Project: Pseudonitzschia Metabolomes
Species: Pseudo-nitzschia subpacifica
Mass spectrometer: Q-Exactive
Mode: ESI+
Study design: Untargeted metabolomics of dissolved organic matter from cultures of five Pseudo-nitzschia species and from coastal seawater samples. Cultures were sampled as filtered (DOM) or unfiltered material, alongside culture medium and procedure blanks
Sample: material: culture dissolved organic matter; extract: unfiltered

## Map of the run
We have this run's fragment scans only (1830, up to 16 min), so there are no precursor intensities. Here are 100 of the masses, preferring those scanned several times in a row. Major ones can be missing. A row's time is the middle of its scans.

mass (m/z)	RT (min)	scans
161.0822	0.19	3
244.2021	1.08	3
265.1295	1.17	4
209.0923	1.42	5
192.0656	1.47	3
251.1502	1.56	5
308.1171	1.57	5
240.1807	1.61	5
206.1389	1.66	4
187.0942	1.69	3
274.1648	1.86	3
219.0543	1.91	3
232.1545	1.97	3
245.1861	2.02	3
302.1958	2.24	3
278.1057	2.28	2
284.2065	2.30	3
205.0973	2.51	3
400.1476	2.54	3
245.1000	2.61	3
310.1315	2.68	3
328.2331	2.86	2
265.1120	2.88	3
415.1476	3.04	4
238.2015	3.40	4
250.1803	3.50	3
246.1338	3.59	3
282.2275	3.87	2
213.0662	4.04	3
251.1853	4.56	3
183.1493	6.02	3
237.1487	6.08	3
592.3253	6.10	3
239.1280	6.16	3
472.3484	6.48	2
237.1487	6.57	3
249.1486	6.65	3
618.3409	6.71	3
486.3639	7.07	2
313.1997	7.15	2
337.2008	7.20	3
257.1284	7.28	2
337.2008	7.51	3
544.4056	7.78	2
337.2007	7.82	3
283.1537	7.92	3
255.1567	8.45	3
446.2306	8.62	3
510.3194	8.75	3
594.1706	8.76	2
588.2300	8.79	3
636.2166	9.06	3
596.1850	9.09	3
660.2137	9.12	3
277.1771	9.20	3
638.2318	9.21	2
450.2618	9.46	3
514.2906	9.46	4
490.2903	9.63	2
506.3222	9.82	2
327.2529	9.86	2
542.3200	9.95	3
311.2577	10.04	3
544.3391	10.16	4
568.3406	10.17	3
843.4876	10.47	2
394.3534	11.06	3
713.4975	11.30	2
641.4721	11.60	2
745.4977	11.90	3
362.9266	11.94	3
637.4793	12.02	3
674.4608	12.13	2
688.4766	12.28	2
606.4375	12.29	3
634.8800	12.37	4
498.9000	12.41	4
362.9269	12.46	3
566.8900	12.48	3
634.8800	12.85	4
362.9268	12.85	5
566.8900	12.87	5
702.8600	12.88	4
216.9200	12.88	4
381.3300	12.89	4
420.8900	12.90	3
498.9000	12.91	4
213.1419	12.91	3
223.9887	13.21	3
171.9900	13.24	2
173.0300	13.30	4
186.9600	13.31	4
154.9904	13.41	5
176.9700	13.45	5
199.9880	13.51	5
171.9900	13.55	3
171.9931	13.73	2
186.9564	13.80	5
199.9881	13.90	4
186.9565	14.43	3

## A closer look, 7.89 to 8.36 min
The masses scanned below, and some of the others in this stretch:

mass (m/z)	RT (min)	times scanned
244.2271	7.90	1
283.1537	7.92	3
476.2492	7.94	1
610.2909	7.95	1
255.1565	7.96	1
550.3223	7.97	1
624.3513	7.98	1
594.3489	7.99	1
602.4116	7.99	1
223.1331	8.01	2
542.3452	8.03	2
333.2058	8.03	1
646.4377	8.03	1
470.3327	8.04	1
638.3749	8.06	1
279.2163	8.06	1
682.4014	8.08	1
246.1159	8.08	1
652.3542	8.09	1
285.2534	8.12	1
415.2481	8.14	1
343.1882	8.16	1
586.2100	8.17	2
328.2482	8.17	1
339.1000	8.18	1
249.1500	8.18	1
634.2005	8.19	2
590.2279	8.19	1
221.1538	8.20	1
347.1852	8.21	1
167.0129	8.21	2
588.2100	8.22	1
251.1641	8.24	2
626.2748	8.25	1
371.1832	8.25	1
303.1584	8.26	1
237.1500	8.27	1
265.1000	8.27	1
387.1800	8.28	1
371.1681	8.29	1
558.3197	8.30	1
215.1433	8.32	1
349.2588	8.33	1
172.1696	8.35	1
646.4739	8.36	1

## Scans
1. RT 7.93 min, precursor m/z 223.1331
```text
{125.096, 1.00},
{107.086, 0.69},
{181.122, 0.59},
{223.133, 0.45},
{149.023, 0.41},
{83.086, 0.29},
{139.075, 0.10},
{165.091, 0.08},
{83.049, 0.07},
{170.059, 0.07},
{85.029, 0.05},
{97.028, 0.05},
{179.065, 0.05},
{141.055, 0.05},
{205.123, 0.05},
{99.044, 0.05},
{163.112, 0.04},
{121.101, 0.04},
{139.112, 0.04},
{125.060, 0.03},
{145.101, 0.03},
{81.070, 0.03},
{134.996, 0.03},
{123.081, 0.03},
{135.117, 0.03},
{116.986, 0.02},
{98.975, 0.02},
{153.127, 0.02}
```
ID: The ion is C13H19O3+.

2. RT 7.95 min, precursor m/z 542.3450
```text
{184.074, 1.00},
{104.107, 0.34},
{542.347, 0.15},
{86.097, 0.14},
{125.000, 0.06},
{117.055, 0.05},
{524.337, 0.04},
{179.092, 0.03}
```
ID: A weak lead: LPC 17:0;O2, C25H52NO9P, [M+H]+.

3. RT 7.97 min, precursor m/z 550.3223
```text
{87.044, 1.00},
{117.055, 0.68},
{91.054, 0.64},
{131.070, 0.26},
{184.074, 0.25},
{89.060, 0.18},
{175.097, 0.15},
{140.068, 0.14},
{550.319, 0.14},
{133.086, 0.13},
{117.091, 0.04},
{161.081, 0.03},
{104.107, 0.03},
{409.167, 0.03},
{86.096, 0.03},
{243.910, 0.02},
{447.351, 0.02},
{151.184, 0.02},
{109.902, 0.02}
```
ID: Tentatively COC(=O)COCCOCCOCCOCCOCCOCCOCCOCCOCc1ccccc1 or a related isomer (C26H44O11, [M+NH4]+).
Possible structures for C26H44O11 [M+NH4]+ (probability):
  COC(=O)COCCOCCOCCOCCOCCOCCOCCOCCOCc1ccccc1: 15%
  O=C(O)CCOCCOCCOCCOCCOCCOCCOCCOCCOCc1ccccc1: 15%
  O=C(CCOCCOCCOCCOCCOCCOCCOCCOCCO)OCc1ccccc1: 6%
  COC(=O)CCOCCOCCOCCOCCOCCOCCOCCOCOCc1ccccc1 (in silico): 3%
  not listed: 61%

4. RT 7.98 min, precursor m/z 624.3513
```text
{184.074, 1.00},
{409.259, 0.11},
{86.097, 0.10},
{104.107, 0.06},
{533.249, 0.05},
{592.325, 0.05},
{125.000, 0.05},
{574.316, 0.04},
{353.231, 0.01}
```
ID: By mass alone: 104.107 C5H14NO+, 86.097 C5H12N+. Ranked ion formulas (unconfirmed): C29H55NO11P+, score 0.64; C34H51NNaO8+, score 0.29.

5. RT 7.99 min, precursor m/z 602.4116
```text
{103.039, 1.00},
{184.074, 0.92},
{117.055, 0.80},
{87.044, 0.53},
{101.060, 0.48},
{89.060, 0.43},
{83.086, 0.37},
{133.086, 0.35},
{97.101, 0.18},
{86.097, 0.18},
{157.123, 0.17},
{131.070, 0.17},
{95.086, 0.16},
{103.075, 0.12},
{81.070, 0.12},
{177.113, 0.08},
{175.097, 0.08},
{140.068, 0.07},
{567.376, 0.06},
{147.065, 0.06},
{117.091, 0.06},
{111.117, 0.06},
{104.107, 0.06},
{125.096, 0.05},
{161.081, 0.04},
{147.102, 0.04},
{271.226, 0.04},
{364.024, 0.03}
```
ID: By mass alone: 117.055 C5H9O3+, 103.039 C4H7O3+, 101.060 C5H9O2+, 89.060 C4H9O2+, 87.044 C4H7O2+. Commonly read as 89.060 (polyethylene glycol unit), though other structures fit.

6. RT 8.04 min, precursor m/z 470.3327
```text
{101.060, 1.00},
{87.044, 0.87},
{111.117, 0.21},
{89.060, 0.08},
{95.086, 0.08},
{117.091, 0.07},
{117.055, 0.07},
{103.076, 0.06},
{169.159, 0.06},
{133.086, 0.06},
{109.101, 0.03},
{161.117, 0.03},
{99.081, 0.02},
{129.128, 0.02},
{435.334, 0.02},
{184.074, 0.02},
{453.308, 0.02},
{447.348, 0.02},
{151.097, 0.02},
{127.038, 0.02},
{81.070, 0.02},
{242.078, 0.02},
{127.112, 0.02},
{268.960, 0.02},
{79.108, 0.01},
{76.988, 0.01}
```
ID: Likely formula C22H44O9 ([M+NH4]+, ion C22H48NO9+).

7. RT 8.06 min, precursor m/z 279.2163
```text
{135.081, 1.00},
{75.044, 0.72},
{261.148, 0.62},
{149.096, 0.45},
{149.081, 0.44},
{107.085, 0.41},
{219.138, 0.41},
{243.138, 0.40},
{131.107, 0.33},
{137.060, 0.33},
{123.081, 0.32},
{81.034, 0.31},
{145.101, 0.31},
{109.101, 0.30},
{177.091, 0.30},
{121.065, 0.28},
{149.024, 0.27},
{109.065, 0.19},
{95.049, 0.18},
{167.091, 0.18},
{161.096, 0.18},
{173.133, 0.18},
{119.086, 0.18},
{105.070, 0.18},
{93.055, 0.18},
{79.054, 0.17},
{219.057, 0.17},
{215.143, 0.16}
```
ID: By mass alone: 149.081 C6H13O4+, 131.107 C7H15O2+, 93.055 C3H9O3+, 79.054 C6H7+, 75.044 C3H7O2+.

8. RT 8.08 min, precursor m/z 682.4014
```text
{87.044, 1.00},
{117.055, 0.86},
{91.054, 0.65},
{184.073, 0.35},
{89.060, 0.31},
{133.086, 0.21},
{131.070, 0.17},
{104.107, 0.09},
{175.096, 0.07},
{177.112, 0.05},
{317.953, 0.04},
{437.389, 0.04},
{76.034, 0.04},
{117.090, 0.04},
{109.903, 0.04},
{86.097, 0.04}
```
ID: By mass alone: 133.086 C6H13O3+, 117.055 C5H9O3+, 91.054 C7H7+, 89.060 C4H9O2+, 87.044 C4H7O2+. Commonly read as 133.086 (polyethylene glycol unit), 91.054 (benzyl or tropylium), 89.060 (polyethylene glycol unit), though other structures fit. Ranked ion formulas (unconfirmed): C32H60NO14+, score 0.81.

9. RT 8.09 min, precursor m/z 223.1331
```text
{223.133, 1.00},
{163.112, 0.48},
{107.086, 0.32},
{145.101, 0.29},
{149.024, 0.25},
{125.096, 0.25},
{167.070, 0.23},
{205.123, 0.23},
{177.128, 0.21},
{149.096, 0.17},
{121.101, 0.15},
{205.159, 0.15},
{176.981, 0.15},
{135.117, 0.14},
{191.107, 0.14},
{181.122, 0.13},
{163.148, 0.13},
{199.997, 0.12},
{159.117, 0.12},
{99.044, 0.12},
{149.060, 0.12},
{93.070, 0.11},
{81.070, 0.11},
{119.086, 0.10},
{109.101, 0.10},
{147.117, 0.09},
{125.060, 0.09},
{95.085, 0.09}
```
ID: The ion is C13H19O3+.

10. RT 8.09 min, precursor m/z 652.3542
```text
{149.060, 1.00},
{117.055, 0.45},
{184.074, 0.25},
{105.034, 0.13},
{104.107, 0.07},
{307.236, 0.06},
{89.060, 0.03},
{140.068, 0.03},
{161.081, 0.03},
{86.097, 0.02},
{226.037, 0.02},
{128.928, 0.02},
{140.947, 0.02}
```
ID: Tentatively COC(=O)COCCOCCOCCOCCOCCOCCOCCOCCOCCOCCOC(=O)c1ccccc1 or a related isomer (C30H50O14, [M+NH4]+).
Possible structures for C30H50O14 [M+NH4]+ (probability):
  COC(=O)COCCOCCOCCOCCOCCOCCOCCOCCOCCOCCOC(=O)c1ccccc1: 37%
  O=C(O)CCOCCOCCOCCOCCOCCOCCOCCOCCOCCOCCOC(=O)c1ccccc1: 14%
  not listed: 49%

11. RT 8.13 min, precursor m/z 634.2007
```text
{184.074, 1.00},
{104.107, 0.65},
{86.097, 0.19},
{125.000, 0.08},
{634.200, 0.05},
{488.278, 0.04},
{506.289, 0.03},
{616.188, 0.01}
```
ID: By mass alone: 104.107 C5H14NO+, 86.097 C5H12N+. Commonly read as 104.107 (choline), though other structures fit.

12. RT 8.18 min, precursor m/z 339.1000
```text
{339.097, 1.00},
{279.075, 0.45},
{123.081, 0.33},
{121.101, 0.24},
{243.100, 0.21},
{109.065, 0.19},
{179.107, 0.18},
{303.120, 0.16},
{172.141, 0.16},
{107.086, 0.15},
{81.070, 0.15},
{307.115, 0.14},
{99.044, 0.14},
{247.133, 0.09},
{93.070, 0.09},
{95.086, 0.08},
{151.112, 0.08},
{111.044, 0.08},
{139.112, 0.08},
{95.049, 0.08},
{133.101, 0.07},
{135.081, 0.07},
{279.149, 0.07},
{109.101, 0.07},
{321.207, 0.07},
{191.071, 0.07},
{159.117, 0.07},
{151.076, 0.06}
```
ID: By mass alone: 123.081 C8H11O+, 121.101 C9H13+, 109.065 C7H9O+, 107.086 C8H11+, 81.070 C6H9+.

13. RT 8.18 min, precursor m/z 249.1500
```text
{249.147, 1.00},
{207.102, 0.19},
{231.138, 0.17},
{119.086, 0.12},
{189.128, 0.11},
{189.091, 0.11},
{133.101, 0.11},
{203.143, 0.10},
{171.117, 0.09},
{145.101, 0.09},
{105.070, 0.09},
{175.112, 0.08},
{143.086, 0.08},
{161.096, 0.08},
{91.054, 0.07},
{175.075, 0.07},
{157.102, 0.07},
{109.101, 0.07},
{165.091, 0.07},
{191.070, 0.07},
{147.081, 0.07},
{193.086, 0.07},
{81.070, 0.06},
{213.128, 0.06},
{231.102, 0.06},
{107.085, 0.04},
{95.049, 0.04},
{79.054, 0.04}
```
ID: Losses from the precursor: C3H6 to 207.102, CH2O2 to 203.143, C2H4O2 to 189.128. By mass alone: 171.117 C13H15+, 145.101 C11H13+, 133.101 C10H13+, 119.086 C9H11+, 105.070 C8H9+.

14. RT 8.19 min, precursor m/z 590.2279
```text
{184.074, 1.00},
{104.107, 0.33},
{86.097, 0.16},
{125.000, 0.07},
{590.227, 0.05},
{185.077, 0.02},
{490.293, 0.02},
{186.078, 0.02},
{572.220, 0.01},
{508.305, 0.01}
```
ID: Tentative composition C24H48BrNO8P+. What was isolated is the M+2 isotope of that ion.

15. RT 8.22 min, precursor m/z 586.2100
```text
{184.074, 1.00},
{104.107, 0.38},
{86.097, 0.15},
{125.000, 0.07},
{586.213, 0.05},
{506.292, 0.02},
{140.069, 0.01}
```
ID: By mass alone: 104.107 C5H14NO+, 86.097 C5H12N+. Commonly read as 104.107 (choline), though other structures fit. Ranked ion formulas (unconfirmed): C24H37NNaO14+, score 0.12.

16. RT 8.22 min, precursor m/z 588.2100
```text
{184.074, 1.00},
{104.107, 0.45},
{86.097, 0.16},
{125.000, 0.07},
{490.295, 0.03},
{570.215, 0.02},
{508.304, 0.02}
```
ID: By mass alone: 104.107 C5H14NO+, 86.097 C5H12N+. Commonly read as 104.107 (choline), though other structures fit.

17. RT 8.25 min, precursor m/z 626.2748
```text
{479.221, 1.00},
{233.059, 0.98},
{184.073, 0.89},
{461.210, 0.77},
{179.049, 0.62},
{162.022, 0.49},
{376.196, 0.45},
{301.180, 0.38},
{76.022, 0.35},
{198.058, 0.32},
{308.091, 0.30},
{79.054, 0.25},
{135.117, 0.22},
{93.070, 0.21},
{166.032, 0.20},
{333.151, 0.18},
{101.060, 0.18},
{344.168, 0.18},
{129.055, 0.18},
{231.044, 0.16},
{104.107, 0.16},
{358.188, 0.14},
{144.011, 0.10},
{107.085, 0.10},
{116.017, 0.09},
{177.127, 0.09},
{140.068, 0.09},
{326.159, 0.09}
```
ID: By mass alone: 135.117 C10H15+, 129.055 C6H9O3+, 101.060 C5H9O2+, 93.070 C7H9+, 79.054 C6H7+.

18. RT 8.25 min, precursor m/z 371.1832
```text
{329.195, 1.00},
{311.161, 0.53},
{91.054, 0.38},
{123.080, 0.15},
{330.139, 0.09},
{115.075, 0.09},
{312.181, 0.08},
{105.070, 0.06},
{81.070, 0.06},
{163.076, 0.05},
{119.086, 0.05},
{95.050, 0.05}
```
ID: Losses from the precursor: C2H4O2 to 311.161. Tentative composition C20H28NaO5+.

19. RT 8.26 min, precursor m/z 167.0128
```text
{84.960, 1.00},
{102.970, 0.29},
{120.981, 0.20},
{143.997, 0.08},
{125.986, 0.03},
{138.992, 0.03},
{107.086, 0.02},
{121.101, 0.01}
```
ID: Reads as inorganic or metal-containing ion.

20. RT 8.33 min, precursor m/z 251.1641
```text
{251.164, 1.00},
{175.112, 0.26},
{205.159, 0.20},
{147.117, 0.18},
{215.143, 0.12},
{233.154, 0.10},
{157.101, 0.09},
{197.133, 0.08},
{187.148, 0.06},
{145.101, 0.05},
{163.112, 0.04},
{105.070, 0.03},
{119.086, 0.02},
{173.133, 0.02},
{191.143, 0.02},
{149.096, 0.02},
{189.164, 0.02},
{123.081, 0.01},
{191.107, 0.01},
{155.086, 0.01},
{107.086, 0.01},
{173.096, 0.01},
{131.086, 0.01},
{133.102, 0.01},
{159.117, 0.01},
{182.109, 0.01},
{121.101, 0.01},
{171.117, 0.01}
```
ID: Level 3: related to the [M+H]+ ion of parthenolide, C=C1C(=O)OC2C1CCC(C)=CCCC1(C)OC21, with +H2 (+2.0157 Da). That gives C15H22O3 ([M+H]+). The scaffold is a hypothesis.

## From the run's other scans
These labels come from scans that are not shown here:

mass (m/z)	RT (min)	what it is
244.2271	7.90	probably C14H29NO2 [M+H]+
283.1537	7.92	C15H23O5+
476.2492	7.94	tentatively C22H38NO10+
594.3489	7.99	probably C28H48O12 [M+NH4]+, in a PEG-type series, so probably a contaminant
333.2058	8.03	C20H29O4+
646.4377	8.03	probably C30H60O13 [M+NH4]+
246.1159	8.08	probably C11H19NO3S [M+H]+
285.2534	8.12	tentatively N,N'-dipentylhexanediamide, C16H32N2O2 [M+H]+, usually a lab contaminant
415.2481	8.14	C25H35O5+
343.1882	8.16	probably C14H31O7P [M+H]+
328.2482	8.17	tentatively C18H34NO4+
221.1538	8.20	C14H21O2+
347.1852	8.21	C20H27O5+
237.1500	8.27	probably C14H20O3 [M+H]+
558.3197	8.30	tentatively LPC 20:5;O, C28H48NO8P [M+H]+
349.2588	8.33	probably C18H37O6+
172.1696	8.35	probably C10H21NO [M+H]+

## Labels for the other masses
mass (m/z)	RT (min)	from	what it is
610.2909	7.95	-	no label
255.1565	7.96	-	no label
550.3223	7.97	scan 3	tentatively COC(=O)COCCOCCOCCOCCOCCOCCOCCOCCOCc1ccccc1 or an isomer, C26H44O11 [M+NH4]+, usually a lab contaminant
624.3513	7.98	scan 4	no label
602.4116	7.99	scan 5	no label
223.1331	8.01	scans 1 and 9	C13H19O3+
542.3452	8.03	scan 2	tentatively LPC 17:0;O2, C25H52NO9P [M+H]+
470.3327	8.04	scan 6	probably C22H44O9 [M+NH4]+
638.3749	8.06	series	likely an ethoxylated polymer, in a series 44.026 Da apart in neutral mass
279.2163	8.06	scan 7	no label
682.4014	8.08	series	likely an ethoxylated polymer, in a series 44.026 Da apart in neutral mass
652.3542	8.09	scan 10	tentatively COC(=O)COCCOCCOCCOCCOCCOCCOCCOCCOCCOCCOC(=O)c1ccccc1 or an isomer, C30H50O14 [M+NH4]+, usually a lab contaminant
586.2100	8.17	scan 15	no label
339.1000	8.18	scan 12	no label
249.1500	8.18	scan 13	no label
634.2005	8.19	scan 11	no label
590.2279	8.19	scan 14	perhaps an isotope peak of C24H48BrNO8P+
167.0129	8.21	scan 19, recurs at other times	probably an inorganic or metal-containing ion (perhaps background, or a peak's tail)
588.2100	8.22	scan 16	no label
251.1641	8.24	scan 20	probably C15H22O3 [M+H]+
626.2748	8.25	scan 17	no label
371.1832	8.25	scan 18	tentatively C20H28NaO5+
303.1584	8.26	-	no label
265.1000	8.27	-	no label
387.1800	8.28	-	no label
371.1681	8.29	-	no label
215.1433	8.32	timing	probably [M+H-2H2O]+ of the molecule that gives 251.1641 (C15H22O3)
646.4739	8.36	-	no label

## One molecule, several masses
- At 8.24 min, 2 masses probably come from one molecule, C15H22O3: 251.1641 [M+H]+ and 215.1433 [M+H-2H2O]+.